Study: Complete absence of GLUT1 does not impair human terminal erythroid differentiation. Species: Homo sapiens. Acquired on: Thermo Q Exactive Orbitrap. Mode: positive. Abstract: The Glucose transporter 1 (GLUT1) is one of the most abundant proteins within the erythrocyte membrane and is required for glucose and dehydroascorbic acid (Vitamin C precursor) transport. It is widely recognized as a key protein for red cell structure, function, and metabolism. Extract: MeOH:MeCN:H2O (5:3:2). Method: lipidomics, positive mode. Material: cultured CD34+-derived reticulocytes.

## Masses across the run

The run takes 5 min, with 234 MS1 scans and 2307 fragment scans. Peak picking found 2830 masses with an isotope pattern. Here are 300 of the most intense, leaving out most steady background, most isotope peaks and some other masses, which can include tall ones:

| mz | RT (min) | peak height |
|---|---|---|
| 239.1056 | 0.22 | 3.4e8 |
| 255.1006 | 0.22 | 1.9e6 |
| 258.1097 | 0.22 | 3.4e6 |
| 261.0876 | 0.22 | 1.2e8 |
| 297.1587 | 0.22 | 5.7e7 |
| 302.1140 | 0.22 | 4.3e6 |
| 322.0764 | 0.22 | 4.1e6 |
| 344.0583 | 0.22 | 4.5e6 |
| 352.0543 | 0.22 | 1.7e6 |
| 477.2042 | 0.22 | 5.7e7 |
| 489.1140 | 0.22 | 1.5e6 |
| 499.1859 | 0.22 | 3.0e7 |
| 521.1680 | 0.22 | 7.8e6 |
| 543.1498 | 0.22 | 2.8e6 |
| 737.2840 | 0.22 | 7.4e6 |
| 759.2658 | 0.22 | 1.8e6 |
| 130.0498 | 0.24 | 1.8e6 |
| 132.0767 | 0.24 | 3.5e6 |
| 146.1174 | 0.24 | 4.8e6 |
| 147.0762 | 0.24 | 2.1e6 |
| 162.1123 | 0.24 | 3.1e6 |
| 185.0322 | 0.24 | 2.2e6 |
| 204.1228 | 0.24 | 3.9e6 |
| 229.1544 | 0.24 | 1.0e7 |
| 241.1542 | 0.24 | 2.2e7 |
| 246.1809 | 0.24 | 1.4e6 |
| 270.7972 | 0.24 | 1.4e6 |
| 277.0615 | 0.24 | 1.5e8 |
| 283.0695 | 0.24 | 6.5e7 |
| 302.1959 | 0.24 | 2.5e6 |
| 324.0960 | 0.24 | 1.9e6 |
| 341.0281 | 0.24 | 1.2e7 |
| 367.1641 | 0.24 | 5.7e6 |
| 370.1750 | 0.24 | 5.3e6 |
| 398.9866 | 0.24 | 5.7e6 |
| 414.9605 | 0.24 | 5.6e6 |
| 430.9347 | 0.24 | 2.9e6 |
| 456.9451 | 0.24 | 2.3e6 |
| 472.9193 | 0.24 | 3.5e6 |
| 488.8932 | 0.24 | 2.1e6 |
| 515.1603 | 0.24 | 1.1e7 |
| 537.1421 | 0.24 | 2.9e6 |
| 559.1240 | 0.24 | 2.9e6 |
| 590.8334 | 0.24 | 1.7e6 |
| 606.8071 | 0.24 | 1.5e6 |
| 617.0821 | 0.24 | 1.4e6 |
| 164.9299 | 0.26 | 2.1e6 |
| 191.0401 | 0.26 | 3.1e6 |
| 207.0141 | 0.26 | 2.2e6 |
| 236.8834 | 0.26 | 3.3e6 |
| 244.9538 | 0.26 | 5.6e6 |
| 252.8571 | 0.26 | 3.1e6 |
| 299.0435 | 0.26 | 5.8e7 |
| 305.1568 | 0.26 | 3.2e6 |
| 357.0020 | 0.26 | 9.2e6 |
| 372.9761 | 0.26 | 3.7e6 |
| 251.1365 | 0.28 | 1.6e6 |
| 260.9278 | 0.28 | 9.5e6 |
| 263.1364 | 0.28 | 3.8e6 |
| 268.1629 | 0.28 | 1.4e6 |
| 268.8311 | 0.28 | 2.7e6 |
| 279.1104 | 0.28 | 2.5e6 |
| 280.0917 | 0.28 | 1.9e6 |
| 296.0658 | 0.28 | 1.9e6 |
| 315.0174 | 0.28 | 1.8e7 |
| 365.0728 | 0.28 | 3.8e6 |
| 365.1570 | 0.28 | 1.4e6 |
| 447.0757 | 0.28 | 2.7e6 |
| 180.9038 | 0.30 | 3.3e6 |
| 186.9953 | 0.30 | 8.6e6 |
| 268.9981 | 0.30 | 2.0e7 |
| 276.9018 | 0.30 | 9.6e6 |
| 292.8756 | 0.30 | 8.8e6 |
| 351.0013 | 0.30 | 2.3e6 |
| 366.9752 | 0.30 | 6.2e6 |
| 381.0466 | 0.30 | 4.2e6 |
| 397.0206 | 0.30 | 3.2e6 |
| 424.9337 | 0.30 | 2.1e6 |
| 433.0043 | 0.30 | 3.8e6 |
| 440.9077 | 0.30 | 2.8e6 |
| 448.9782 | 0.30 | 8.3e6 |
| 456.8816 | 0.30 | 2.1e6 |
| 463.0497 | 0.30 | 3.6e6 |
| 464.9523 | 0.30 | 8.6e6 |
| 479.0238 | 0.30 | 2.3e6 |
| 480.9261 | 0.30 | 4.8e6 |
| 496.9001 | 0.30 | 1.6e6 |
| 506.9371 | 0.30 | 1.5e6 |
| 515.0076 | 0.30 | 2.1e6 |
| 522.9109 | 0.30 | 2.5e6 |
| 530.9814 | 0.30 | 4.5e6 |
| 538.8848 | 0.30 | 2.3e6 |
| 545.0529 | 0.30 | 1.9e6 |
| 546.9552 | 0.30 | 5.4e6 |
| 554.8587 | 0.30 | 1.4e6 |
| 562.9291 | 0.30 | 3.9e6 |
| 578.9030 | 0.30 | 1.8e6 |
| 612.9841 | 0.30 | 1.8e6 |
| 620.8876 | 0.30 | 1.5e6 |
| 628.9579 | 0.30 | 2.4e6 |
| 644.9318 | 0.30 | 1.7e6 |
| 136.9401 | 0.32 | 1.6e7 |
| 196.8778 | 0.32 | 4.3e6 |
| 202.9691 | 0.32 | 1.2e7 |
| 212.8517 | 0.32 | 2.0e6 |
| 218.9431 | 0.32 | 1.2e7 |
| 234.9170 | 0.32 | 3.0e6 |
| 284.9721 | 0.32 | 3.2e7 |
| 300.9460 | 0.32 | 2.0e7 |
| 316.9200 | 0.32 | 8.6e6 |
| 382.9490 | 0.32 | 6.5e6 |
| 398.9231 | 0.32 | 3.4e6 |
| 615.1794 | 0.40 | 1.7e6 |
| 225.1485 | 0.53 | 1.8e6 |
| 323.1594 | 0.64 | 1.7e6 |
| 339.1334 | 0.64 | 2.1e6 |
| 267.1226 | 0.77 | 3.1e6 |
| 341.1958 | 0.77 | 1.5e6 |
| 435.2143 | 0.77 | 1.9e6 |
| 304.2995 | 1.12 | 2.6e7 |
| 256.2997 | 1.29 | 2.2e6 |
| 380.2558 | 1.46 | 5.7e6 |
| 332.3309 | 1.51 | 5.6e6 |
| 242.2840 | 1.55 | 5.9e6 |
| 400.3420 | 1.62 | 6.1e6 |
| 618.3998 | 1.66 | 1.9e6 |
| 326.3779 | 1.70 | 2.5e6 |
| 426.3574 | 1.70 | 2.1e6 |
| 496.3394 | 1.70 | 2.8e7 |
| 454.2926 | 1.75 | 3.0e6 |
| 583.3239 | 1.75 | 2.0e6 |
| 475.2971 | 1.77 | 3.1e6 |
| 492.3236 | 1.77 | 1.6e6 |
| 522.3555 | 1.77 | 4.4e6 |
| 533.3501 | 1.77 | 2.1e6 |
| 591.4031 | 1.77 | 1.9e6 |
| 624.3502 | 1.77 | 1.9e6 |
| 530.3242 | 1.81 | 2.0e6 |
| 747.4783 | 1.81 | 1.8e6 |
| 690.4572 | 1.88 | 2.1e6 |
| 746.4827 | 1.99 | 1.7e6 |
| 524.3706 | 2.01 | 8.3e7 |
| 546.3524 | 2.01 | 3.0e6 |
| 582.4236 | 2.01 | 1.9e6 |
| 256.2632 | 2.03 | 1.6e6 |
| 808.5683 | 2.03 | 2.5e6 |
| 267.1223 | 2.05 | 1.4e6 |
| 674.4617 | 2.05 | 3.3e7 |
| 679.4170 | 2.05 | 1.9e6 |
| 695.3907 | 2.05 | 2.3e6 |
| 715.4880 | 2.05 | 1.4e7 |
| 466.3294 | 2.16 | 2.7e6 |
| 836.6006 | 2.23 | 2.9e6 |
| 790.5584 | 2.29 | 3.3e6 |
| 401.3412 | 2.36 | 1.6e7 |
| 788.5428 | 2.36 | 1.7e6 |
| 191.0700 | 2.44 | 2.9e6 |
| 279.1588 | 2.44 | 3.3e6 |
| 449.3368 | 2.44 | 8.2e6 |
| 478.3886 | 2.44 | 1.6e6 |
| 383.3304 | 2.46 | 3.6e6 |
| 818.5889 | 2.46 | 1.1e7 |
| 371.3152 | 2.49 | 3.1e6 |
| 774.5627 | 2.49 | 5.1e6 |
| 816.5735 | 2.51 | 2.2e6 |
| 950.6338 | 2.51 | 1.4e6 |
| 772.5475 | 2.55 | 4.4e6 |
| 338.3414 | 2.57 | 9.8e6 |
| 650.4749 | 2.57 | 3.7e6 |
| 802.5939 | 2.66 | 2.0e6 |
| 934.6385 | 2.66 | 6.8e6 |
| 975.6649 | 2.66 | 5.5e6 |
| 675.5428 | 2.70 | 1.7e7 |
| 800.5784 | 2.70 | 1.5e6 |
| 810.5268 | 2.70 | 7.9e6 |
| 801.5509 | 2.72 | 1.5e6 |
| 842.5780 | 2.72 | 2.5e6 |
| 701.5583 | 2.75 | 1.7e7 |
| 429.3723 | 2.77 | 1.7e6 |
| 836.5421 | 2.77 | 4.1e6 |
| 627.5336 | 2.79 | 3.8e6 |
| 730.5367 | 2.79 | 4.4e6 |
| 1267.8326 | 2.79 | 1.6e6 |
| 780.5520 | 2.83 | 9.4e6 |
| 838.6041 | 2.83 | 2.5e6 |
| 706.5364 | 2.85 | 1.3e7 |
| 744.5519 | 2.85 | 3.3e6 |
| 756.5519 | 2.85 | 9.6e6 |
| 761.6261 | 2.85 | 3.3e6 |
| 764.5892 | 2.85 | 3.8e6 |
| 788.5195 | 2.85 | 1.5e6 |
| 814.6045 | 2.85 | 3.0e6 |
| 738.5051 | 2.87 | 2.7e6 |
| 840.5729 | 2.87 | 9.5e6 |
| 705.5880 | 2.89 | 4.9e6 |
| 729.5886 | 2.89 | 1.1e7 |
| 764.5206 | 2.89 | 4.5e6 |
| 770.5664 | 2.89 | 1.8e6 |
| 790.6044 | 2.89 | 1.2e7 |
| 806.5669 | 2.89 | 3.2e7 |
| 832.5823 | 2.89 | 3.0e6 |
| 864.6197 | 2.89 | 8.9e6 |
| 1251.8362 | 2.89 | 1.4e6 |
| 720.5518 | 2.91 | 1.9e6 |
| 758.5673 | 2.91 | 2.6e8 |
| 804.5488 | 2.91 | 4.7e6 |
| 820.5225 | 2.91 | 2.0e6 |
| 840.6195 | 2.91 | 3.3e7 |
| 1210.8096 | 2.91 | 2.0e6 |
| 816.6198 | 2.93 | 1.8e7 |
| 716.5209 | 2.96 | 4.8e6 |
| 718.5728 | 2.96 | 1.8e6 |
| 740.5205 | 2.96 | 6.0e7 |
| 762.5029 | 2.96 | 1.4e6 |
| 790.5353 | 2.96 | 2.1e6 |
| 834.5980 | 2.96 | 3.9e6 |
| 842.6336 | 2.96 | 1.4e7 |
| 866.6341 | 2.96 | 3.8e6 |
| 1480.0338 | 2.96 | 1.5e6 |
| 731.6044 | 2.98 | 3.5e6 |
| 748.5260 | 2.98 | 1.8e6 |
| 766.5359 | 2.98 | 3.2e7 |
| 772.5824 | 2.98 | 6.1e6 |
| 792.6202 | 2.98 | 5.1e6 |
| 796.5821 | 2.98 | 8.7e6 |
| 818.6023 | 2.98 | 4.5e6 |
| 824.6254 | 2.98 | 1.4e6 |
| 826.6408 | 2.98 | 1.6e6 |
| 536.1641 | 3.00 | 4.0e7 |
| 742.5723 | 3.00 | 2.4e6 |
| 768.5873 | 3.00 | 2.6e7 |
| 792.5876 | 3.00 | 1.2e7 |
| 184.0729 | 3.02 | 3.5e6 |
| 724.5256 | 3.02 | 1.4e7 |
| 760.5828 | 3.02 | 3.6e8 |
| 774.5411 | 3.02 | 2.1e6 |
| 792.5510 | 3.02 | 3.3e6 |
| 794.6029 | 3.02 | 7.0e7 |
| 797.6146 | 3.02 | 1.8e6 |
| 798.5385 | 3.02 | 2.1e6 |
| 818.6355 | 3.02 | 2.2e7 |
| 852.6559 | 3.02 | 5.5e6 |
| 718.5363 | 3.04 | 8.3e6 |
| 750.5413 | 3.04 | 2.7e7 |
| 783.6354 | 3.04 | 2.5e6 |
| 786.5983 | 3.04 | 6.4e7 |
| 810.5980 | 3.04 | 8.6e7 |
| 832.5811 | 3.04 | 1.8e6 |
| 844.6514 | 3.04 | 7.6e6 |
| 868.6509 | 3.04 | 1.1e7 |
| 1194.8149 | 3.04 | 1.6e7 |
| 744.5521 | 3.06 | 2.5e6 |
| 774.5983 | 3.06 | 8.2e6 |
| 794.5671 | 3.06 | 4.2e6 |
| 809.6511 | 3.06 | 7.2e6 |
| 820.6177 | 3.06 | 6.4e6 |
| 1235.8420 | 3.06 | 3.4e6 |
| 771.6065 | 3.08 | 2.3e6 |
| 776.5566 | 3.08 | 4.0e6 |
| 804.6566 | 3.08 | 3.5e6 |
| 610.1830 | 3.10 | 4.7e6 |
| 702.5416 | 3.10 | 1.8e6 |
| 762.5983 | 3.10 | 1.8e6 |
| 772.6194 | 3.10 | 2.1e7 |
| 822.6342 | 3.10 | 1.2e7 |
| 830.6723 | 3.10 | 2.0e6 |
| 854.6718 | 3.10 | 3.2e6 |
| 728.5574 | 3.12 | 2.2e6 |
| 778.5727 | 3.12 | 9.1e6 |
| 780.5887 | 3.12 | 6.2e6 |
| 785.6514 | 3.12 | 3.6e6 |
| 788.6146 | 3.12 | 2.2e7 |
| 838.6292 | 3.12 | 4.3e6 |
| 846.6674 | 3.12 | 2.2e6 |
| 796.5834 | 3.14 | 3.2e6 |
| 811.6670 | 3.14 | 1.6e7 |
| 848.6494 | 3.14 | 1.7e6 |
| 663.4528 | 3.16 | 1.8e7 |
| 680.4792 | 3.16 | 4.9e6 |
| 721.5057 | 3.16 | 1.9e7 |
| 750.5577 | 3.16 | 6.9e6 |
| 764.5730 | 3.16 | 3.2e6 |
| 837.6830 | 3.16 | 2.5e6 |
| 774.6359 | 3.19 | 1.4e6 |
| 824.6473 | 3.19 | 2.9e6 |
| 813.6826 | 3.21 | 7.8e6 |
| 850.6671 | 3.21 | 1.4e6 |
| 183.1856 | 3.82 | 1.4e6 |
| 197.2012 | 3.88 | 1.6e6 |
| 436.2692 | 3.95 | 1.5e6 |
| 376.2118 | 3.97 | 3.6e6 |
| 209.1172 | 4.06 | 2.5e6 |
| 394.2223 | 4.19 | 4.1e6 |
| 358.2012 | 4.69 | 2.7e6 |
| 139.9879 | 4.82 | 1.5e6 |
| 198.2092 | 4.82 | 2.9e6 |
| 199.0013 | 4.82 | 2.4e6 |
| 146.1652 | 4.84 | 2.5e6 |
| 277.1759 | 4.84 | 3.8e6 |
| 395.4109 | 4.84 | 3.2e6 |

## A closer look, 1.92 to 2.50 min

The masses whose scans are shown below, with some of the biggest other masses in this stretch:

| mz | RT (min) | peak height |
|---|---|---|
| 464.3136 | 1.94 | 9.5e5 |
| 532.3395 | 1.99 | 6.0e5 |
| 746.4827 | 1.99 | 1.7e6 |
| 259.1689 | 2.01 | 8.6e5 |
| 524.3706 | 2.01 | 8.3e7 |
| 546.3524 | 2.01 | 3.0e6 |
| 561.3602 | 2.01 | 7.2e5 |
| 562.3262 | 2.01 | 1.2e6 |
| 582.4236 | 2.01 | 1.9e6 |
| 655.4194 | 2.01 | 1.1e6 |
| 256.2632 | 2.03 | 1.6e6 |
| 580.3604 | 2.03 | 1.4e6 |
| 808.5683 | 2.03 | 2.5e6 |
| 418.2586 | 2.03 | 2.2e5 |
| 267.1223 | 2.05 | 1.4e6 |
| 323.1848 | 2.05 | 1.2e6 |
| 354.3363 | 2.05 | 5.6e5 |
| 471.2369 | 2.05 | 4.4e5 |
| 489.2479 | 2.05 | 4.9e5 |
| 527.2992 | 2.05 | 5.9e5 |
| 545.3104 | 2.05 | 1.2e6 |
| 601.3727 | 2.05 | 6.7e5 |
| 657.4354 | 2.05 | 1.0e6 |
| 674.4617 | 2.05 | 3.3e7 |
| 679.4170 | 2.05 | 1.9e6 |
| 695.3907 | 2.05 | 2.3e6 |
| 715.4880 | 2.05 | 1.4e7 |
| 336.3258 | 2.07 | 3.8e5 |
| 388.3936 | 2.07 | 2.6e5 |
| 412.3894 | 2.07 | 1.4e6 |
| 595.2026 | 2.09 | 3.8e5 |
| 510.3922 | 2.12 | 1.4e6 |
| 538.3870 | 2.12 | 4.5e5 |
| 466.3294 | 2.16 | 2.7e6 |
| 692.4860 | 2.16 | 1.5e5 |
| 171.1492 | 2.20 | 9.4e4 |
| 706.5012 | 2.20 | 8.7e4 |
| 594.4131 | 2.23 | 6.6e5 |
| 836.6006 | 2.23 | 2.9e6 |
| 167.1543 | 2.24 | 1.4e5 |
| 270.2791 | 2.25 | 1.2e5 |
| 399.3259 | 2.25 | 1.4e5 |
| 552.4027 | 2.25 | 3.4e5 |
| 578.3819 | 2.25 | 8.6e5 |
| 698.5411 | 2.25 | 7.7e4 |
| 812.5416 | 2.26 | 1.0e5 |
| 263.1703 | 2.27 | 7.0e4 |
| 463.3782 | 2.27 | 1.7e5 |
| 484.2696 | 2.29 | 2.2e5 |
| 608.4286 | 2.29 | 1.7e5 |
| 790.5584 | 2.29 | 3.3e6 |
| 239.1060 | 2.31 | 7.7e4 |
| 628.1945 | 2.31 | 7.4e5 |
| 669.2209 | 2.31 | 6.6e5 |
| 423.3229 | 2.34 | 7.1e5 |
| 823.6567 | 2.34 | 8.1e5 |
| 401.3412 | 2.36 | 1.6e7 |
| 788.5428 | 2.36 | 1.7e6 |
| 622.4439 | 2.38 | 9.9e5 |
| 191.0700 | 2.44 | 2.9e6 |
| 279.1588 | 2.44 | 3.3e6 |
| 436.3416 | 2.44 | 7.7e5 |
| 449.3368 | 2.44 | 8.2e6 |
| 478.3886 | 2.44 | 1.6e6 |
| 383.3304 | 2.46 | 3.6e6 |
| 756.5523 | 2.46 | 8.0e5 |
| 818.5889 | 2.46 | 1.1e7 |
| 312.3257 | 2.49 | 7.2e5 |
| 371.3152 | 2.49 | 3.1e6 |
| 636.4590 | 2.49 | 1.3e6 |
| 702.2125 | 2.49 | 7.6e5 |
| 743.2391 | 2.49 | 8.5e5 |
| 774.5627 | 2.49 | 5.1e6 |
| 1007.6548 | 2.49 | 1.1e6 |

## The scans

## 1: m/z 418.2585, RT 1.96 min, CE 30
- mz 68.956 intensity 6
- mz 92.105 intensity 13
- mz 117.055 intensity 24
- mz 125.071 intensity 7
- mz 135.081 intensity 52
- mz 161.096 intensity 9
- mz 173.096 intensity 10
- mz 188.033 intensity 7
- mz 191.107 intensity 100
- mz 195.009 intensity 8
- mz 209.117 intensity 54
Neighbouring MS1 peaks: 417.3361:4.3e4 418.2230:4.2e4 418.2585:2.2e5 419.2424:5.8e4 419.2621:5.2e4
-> C24H36NO5+; most likely C24H32O5 as [M+NH4]+. No structure assigned. Confidence 0.99. Class: Benzene and substituted derivatives.
Annotated peaks: 117.055 C5H9O3+; 135.081 C9H11O+; 161.096 C11H13O+; 191.107 C12H15O2+; 209.117 C12H17O3+
Candidates for C24H32O5 [M+NH4]+, with the chance of each: CCCOCC(O)COc1ccc(C(C)(C)c2ccc(OCC3CO3)cc2)cc1, p=27%; CC(C)OCC(O)COc1ccc(C(C)(C)c2ccc(OCC3CO3)cc2)cc1 (in silico), p=16%; other, p=57%

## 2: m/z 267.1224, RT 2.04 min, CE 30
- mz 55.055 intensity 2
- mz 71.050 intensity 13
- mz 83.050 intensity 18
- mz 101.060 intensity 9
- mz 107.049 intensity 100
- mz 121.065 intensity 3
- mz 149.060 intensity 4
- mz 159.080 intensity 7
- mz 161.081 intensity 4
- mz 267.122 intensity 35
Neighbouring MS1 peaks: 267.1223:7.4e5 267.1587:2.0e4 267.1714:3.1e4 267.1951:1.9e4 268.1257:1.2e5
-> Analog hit: Phomopsolid B | CC=C(C)C(=O)OC1C=CC(=O)OC1C=CC(O)C(C)O | [M+H-H2O]+ | delta -12.0000 | -C. That gives C14H19O5+. The formula is firmer than the structure.
Annotated peaks: 55.055 C4H7+; 71.050 C4H7O+; 83.050 C5H7O+; 101.060 C5H9O2+; 107.049 C7H7O+; 121.065 C8H9O+; 149.060 C9H9O2+; 267.122 C14H19O5+ precursor

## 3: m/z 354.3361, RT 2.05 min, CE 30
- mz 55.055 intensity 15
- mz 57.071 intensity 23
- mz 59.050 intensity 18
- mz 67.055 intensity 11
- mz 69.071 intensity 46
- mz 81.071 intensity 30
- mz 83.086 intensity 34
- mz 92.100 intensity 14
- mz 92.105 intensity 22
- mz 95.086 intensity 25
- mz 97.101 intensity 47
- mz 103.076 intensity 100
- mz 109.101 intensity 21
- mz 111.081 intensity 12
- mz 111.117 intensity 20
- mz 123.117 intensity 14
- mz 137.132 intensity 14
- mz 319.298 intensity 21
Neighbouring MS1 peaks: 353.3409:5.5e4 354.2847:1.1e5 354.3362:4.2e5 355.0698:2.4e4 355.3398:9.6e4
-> Ion formula C22H44NO2+; adduct and structure open. Confidence 0.99.
Annotated peaks: 55.055 C4H7+; 57.071 C4H9+; 59.050 C3H7O+; 67.055 C5H7+; 69.071 C5H9+; 81.071 C6H9+; 83.086 C6H11+; 95.086 C7H11+; 97.101 C7H13+; 103.076 C5H11O2+; 109.101 C8H13+; 111.081 C7H11O+; 111.117 C8H15+; 123.117 C9H15+; 137.132 C10H17+

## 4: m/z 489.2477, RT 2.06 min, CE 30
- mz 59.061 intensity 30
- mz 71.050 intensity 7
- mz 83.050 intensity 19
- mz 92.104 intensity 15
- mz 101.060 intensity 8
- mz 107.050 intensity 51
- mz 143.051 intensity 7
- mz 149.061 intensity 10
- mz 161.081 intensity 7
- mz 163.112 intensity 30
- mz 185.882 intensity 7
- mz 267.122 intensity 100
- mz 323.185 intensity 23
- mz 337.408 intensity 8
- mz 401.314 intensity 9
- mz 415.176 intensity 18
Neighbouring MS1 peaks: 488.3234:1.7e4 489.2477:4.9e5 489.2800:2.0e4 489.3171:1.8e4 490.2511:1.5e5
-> C27H37O8+; most likely C27H36O8 as [M+H]+. No structure assigned.

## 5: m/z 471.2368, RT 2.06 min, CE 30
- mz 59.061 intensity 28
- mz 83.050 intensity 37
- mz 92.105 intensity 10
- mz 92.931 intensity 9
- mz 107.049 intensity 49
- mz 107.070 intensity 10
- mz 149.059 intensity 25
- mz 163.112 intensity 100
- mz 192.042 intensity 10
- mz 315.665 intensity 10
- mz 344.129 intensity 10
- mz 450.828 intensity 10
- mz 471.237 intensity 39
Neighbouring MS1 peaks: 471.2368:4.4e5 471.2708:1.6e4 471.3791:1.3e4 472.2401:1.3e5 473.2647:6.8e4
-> Comes out with scan 4, and together they fit one molecule, C27H36O8, as [M+H]+ there and [M+H-H2O]+ here. That would make the ion C27H35O7+.
Annotated peaks: 83.050 C5H7O+; 107.049 C7H7O+; 107.070 C4H11O3+; 149.059 C9H9O2+; 163.112 C11H15O+; 192.042 C10H8O4+•; 471.237 C27H35O7+ precursor

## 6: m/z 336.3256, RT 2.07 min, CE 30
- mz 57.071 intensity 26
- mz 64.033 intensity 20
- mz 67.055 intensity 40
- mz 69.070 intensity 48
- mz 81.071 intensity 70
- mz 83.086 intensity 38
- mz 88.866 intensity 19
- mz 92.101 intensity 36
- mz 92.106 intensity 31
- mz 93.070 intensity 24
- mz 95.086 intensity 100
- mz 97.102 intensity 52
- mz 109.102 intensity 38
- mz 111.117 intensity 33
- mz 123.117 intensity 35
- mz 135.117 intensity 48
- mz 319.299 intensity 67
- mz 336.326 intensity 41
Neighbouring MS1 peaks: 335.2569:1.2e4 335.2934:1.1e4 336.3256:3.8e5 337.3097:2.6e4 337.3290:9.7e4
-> Ion formula C22H42NO+; adduct and structure open. Confidence 0.96.
Annotated peaks: 57.071 C4H9+; 67.055 C5H7+; 69.070 C5H9+; 81.071 C6H9+; 83.086 C6H11+; 93.070 C7H9+; 95.086 C7H11+; 97.102 C7H13+; 109.102 C8H13+; 111.117 C8H15+; 123.117 C9H15+; 135.117 C10H15+; 336.326 C22H42NO+ precursor

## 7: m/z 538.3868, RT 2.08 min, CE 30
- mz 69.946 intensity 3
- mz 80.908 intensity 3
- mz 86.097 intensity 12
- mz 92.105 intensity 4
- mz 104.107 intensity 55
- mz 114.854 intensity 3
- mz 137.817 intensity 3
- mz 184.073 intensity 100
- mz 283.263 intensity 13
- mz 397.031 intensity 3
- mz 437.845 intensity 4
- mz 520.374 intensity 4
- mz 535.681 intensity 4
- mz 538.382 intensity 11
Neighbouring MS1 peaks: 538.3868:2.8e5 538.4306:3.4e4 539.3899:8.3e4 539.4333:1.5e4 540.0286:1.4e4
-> lysophosphatidylcholine; LPC 19:0; C27H56NO7P; [M+H]+.
Annotated peaks: 86.097 C5H12N+; 104.107 C5H14NO+; 184.073 C5H15NO4P+; 538.382 C27H57NO7P+ precursor

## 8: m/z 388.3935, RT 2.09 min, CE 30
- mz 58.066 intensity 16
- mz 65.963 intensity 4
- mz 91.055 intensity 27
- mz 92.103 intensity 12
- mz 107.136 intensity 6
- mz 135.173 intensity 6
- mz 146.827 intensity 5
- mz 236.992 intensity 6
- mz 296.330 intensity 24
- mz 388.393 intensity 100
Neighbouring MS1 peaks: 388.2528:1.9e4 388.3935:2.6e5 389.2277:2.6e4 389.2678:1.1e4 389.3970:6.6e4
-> No annotation.

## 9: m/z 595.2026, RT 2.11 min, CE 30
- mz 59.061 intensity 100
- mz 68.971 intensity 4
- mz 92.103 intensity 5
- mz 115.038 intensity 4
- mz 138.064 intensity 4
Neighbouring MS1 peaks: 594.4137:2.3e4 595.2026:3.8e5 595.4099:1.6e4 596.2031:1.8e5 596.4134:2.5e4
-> Best ion formula, uncertain: C28H28N8NaO6+. Confidence 0.51.
Annotated peaks: 59.061 C2H7N2+

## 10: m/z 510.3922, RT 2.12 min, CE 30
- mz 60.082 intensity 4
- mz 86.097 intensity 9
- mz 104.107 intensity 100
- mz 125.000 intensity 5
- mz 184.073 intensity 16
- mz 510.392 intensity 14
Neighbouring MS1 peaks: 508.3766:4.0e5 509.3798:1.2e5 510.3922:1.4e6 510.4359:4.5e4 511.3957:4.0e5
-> Lipid LPC O-18:0 (C26H56NO6P, [M+H]+), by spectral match. The spectrum gives chain length, not branching or attachment site. Belongs to ether lysophosphatidylcholine.
Annotated peaks: 60.082 C3H10N+; 86.097 C5H12N+; 104.107 C5H14NO+; 125.000 C2H6O4P+; 184.073 C5H15NO4P+; 510.392 C26H57NO6P+ precursor

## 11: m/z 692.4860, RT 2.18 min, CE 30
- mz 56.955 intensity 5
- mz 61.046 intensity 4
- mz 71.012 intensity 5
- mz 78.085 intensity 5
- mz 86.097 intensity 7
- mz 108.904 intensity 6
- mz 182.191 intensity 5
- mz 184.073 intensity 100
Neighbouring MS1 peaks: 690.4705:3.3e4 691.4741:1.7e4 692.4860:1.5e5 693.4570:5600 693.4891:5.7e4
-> Ion formula C36H71NO9P+; adduct and structure open. Confidence 0.92. Class: Glycerophospholipids.
Annotated peaks: 71.012 C3H3O2+; 86.097 C5H12N+; 182.191 C12H24N+; 184.073 C5H15NO4P+

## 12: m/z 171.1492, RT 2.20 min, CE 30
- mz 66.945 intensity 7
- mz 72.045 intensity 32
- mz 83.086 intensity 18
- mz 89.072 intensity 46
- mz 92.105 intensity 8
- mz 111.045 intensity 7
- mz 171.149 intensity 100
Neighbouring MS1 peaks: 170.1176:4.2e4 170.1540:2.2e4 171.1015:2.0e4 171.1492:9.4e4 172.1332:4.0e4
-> C9H19N2O+; most likely C9H18N2O as [M+H]+. No structure assigned. Confidence 0.88.
Annotated peaks: 72.045 C3H6NO+ (loss of C6H13N); 83.086 C6H11+ (loss of C3H8N2O); 89.072 C3H9N2O+ (loss of C6H10); 171.149 C9H19N2O+ precursor
Candidates for C9H18N2O [M+H]+, with the chance of each: 3-Cyclohexyl-1,1-dimethylurea, CN(C)C(=O)NC1CCCCC1, p=14%; other, p=86%

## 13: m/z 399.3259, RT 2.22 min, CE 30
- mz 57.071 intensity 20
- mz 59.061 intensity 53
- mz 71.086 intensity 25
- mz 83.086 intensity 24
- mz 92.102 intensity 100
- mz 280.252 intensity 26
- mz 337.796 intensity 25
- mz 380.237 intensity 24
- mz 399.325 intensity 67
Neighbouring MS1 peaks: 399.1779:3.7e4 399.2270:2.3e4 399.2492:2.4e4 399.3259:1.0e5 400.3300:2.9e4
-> Unknown. The spectrum may be mixed.

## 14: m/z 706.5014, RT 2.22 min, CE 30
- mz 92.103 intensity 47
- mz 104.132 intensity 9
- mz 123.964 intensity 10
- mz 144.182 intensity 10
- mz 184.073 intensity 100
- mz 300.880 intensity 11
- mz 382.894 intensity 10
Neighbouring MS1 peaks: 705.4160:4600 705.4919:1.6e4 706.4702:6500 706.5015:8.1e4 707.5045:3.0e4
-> Likely the lipid PS O-31:1 (C37H72NO9P, [M+H]+). Confidence 0.74.
Annotated peaks: 184.073 C5H15NO4P+

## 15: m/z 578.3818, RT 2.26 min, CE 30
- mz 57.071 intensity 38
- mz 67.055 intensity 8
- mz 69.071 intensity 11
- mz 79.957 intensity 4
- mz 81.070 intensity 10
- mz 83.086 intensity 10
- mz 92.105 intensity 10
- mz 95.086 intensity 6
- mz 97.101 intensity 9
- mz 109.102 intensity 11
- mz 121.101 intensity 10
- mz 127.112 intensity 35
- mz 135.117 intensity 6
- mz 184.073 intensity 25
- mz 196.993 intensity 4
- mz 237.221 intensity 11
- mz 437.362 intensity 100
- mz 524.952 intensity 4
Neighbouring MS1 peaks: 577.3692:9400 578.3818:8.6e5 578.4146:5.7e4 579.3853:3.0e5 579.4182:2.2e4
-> Ion formula C29H57NO8P+; adduct and structure open. Confidence 1.00. Class: Glycerophospholipids.
Annotated peaks: 57.071 C4H9+; 67.055 C5H7+; 69.071 C5H9+; 81.070 C6H9+; 83.086 C6H11+; 95.086 C7H11+; 97.101 C7H13+; 109.102 C8H13+; 121.101 C9H13+; 127.112 C8H15O+; 135.117 C10H15+; 184.073 C5H15NO4P+; 237.221 C16H29O+

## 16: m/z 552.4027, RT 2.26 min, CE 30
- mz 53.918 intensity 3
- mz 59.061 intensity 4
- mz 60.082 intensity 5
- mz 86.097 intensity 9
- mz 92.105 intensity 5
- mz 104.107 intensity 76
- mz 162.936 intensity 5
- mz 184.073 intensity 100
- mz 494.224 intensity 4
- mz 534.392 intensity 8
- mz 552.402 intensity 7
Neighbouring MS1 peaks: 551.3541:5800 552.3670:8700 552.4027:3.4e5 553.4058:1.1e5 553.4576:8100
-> [M+H]+ of LPC 20:0, C28H58NO7P (rule-based lipid annotation).
Annotated peaks: 60.082 C3H10N+; 86.097 C5H12N+; 104.107 C5H14NO+; 184.073 C5H15NO4P+; 534.392 C28H57NO6P+ (loss of H2O); 552.402 C28H59NO7P+ precursor

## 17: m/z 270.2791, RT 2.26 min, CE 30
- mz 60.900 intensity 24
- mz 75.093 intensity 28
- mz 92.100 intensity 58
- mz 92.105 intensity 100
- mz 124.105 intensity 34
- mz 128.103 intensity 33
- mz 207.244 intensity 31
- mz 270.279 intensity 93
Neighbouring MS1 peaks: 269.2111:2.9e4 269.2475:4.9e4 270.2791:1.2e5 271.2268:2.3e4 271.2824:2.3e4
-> Best ion formula, uncertain: C17H36NO+. A better scan would help confirm this. Some main peaks are unassigned, so the spectrum may be mixed.

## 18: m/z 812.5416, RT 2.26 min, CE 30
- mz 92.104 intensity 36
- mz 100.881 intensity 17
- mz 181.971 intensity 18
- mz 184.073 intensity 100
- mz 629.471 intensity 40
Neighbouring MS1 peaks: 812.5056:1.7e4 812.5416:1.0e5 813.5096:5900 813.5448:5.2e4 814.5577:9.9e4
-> Ion formula C42H80NNaO10P+; adduct and structure open. Confidence 0.92. Class: Glycerophospholipids. This ion alone may not settle the call.
Annotated peaks: 181.971 C4HNNaO6+

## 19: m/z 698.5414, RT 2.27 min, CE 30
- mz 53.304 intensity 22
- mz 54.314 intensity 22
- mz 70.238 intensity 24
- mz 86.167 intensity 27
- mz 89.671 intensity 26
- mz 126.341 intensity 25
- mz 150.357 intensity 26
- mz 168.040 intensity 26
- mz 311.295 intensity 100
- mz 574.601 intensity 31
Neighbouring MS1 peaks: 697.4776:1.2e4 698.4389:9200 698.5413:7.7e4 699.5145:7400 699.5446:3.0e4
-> [M+NH4]+ of C36H72O11; a weak lead is CCCCCCCCCCCCCCCCCC(=O)OCCOCCOCCOCCOCCOCCOCCOCCOCCO or something close to it. Some main peaks are unassigned, so the spectrum may be mixed.

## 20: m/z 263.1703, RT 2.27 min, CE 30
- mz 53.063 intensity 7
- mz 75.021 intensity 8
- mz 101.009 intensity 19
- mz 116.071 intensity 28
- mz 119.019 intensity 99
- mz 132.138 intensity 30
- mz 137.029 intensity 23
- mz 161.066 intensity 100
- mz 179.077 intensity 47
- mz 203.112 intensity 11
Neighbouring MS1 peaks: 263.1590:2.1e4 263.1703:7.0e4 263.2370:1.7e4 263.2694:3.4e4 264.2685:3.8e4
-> Unknown. The spectrum may be mixed.

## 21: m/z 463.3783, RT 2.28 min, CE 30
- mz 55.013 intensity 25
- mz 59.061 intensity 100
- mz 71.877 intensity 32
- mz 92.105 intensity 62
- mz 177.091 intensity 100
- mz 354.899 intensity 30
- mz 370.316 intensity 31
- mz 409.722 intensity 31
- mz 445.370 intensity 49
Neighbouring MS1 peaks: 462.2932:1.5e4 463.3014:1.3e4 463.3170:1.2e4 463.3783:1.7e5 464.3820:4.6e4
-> Best ion formula, uncertain: C29H51O4+. Some main peaks are unassigned, so the spectrum may be mixed.

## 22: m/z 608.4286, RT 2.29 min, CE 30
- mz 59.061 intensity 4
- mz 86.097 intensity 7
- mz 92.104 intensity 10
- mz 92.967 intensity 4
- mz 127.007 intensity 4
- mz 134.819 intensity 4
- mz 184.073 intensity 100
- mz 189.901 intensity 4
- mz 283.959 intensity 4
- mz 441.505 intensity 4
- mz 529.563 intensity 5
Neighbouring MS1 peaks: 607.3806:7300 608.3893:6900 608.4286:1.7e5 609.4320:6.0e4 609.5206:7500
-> C31H63NO8P+; most likely C31H62NO8P as [M+H]+. No structure assigned. Confidence 0.76. Class: Glycerophospholipids. A better scan would help confirm this.
Annotated peaks: 86.097 C5H12N+; 184.073 C5H15NO4P+

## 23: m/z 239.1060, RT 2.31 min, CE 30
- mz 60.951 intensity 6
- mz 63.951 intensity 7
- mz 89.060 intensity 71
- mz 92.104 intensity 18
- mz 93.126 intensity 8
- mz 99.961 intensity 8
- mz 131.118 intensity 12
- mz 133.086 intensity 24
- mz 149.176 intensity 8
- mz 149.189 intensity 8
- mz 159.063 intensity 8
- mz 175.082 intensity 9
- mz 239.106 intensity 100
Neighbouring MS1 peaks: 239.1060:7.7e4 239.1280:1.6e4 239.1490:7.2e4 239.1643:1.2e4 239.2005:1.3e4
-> Best ion formula, uncertain: C8H19N2O4S+. This spectrum alone may not be enough to confirm it. Confidence 0.74. The spectrum may be mixed.
Annotated peaks: 89.060 C4H9O2+; 99.961 C3O2S+•; 131.118 C6H15N2O+; 133.086 C6H13O3+; 239.106 C8H19N2O4S+ precursor
Candidates for C8H18N2O4S [M+H]+, with the chance of each: 4-(2-Hydroxyethyl)-1-piperazineethanesulfonic acid, O=S(=O)(O)CCN1CCN(CCO)CC1, p=35%; other, p=65%

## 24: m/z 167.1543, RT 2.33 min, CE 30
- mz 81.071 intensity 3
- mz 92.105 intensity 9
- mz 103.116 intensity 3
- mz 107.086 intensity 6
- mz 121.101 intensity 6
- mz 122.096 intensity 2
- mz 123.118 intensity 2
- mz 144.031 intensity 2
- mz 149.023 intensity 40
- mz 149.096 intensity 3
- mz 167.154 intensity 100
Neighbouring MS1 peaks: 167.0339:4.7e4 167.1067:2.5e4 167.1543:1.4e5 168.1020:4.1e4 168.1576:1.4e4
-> Best ion formula, uncertain: C10H19N2+. This spectrum alone may not be enough to confirm it.

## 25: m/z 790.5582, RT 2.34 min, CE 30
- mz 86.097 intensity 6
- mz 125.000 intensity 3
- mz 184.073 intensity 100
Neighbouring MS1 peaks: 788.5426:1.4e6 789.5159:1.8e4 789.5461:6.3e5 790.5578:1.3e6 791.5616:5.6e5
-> C42H81NO10P+; most likely C42H80NO10P as [M+H]+. No structure assigned. Confidence 0.94. Class: Glycerophospholipids.
Annotated peaks: 86.097 C5H12N+; 184.073 C5H15NO4P+

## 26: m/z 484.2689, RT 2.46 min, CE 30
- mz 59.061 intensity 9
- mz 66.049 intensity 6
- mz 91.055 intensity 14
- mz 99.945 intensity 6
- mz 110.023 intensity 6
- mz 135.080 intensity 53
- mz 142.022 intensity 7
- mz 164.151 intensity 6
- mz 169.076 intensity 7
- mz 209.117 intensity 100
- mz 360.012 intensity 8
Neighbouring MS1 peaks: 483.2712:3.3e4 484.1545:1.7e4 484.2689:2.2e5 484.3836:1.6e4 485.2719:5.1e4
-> Best ion formula, uncertain: C28H38NO6+. This ion alone may not settle the call. Confidence 0.62.
Annotated peaks: 91.055 C7H7+; 135.080 C9H11O+; 209.117 C12H17O3+

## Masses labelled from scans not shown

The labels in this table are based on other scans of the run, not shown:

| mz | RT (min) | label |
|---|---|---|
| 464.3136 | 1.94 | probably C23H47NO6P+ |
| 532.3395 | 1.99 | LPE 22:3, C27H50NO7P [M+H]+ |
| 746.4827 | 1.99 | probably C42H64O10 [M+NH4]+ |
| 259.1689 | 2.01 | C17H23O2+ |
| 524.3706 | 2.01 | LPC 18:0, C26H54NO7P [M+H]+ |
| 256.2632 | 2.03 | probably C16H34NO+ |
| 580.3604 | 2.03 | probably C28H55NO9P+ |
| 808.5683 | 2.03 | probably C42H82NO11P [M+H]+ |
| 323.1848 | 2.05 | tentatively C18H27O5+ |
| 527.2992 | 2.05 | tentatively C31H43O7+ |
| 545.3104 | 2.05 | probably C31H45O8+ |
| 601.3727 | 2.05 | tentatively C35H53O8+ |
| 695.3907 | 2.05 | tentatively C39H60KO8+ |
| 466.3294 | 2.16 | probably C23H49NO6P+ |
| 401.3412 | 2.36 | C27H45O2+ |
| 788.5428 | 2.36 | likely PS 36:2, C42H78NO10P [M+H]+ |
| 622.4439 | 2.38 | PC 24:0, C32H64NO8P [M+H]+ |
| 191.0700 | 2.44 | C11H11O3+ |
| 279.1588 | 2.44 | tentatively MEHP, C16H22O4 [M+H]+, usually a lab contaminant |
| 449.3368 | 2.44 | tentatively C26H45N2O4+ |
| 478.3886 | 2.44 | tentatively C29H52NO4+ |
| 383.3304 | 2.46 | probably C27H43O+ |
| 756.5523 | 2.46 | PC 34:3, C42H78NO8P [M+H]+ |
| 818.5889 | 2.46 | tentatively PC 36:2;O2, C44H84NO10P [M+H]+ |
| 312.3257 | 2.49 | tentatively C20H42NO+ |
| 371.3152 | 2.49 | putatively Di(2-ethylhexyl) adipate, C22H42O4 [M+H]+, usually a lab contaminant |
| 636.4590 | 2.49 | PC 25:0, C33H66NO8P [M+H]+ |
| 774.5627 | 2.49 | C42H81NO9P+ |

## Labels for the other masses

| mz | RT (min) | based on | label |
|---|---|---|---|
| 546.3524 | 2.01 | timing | probably [M+Na]+ of the molecule that gives 524.3706 (LPC 18:0) |
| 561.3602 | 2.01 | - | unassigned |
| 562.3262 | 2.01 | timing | probably [M+K]+ of the molecule that gives 524.3706 (LPC 18:0) |
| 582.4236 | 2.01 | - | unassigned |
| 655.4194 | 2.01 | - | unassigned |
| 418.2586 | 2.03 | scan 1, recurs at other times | probably C24H32O5 [M+NH4]+ (perhaps background, or a peak's tail) |
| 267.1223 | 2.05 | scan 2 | C14H19O5+ |
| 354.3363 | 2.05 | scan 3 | C22H44NO2+ |
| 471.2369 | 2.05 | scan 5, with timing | probably [M+H-H2O]+ of the molecule that gives 489.2479 (C27H36O8) |
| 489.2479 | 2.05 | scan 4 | probably C27H36O8 [M+H]+ |
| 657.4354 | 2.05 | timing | probably [M+H]+ of the molecule that gives 695.3907 (tentatively C39H60O8) |
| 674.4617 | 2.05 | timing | probably [M+NH4]+ of the molecule that gives 695.3907 (tentatively C39H60O8) |
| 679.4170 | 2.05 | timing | probably [M+Na]+ of the molecule that gives 695.3907 (tentatively C39H60O8) |
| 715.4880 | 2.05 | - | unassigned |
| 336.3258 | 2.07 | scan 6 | C22H42NO+ |
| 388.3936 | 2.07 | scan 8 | unassigned |
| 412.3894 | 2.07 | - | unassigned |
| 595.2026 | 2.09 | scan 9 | tentatively C28H28N8NaO6+ |
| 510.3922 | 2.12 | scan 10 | putatively LPC O-18:0, C26H56NO6P [M+H]+ |
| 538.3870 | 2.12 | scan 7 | LPC 19:0, C27H56NO7P [M+H]+ |
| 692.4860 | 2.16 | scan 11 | C36H71NO9P+ |
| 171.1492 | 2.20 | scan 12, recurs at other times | probably C9H18N2O [M+H]+ (perhaps background, or a peak's tail) |
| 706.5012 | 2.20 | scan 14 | likely PS O-31:1, C37H72NO9P [M+H]+ |
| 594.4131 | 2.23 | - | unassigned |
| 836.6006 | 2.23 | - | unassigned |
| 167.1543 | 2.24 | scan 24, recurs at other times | tentatively C10H19N2+ (perhaps background, or a peak's tail) |
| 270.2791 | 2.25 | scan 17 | tentatively C17H36NO+ (the spectrum may be mixed) |
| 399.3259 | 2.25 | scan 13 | unassigned |
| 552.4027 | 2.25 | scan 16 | LPC 20:0, C28H58NO7P [M+H]+ |
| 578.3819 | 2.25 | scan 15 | C29H57NO8P+ |
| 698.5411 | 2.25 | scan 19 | tentatively CCCCCCCCCCCCCCCCCC(=O)OCCOCCOCCOCCOCCOCCOCCOCCOCCO or an isomer, C36H72O11 [M+NH4]+ (the spectrum may be mixed), usually a lab contaminant |
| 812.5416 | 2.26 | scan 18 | probably C42H80NNaO10P+ |
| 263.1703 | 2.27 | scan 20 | unassigned |
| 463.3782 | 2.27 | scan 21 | tentatively C29H51O4+ (the spectrum may be mixed) |
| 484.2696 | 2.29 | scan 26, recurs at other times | tentatively C28H38NO6+ (perhaps background, or a peak's tail) |
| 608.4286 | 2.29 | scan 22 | probably C31H62NO8P [M+H]+ |
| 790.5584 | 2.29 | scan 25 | probably C42H80NO10P [M+H]+ |
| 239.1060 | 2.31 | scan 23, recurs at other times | tentatively C8H19N2O4S+ (the spectrum may be mixed) (perhaps background, or a peak's tail) |
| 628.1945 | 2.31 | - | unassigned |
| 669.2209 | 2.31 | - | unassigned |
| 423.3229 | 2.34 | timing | probably [M+Na]+ of the molecule that gives 401.3412 (C27H44O2) |
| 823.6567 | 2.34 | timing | probably [2M+Na]+ of the molecule that gives 401.3412 (C27H44O2) |
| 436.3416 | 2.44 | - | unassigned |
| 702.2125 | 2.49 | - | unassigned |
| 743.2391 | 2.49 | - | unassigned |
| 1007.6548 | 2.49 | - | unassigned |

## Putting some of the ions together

- At 2.01 min, 3 masses probably come from one molecule, LPC 18:0 (C26H54NO7P): 524.3706 [M+H]+, 546.3524 [M+Na]+ and 562.3262 [M+K]+.
- At 2.05 min, 2 masses probably come from one molecule, C27H36O8: 489.2479 [M+H]+ and 471.2369 [M+H-H2O]+.
- At 2.05 min, 4 masses probably come from one molecule, C39H60O8: 695.3907 [M+K]+, 657.4354 [M+H]+, 679.4170 [M+Na]+ and 674.4617 [M+NH4]+.
- At 2.36 min, 3 masses probably come from one molecule, C27H44O2: 401.3412 [M+H]+, 423.3229 [M+Na]+ and 823.6567 [2M+Na]+.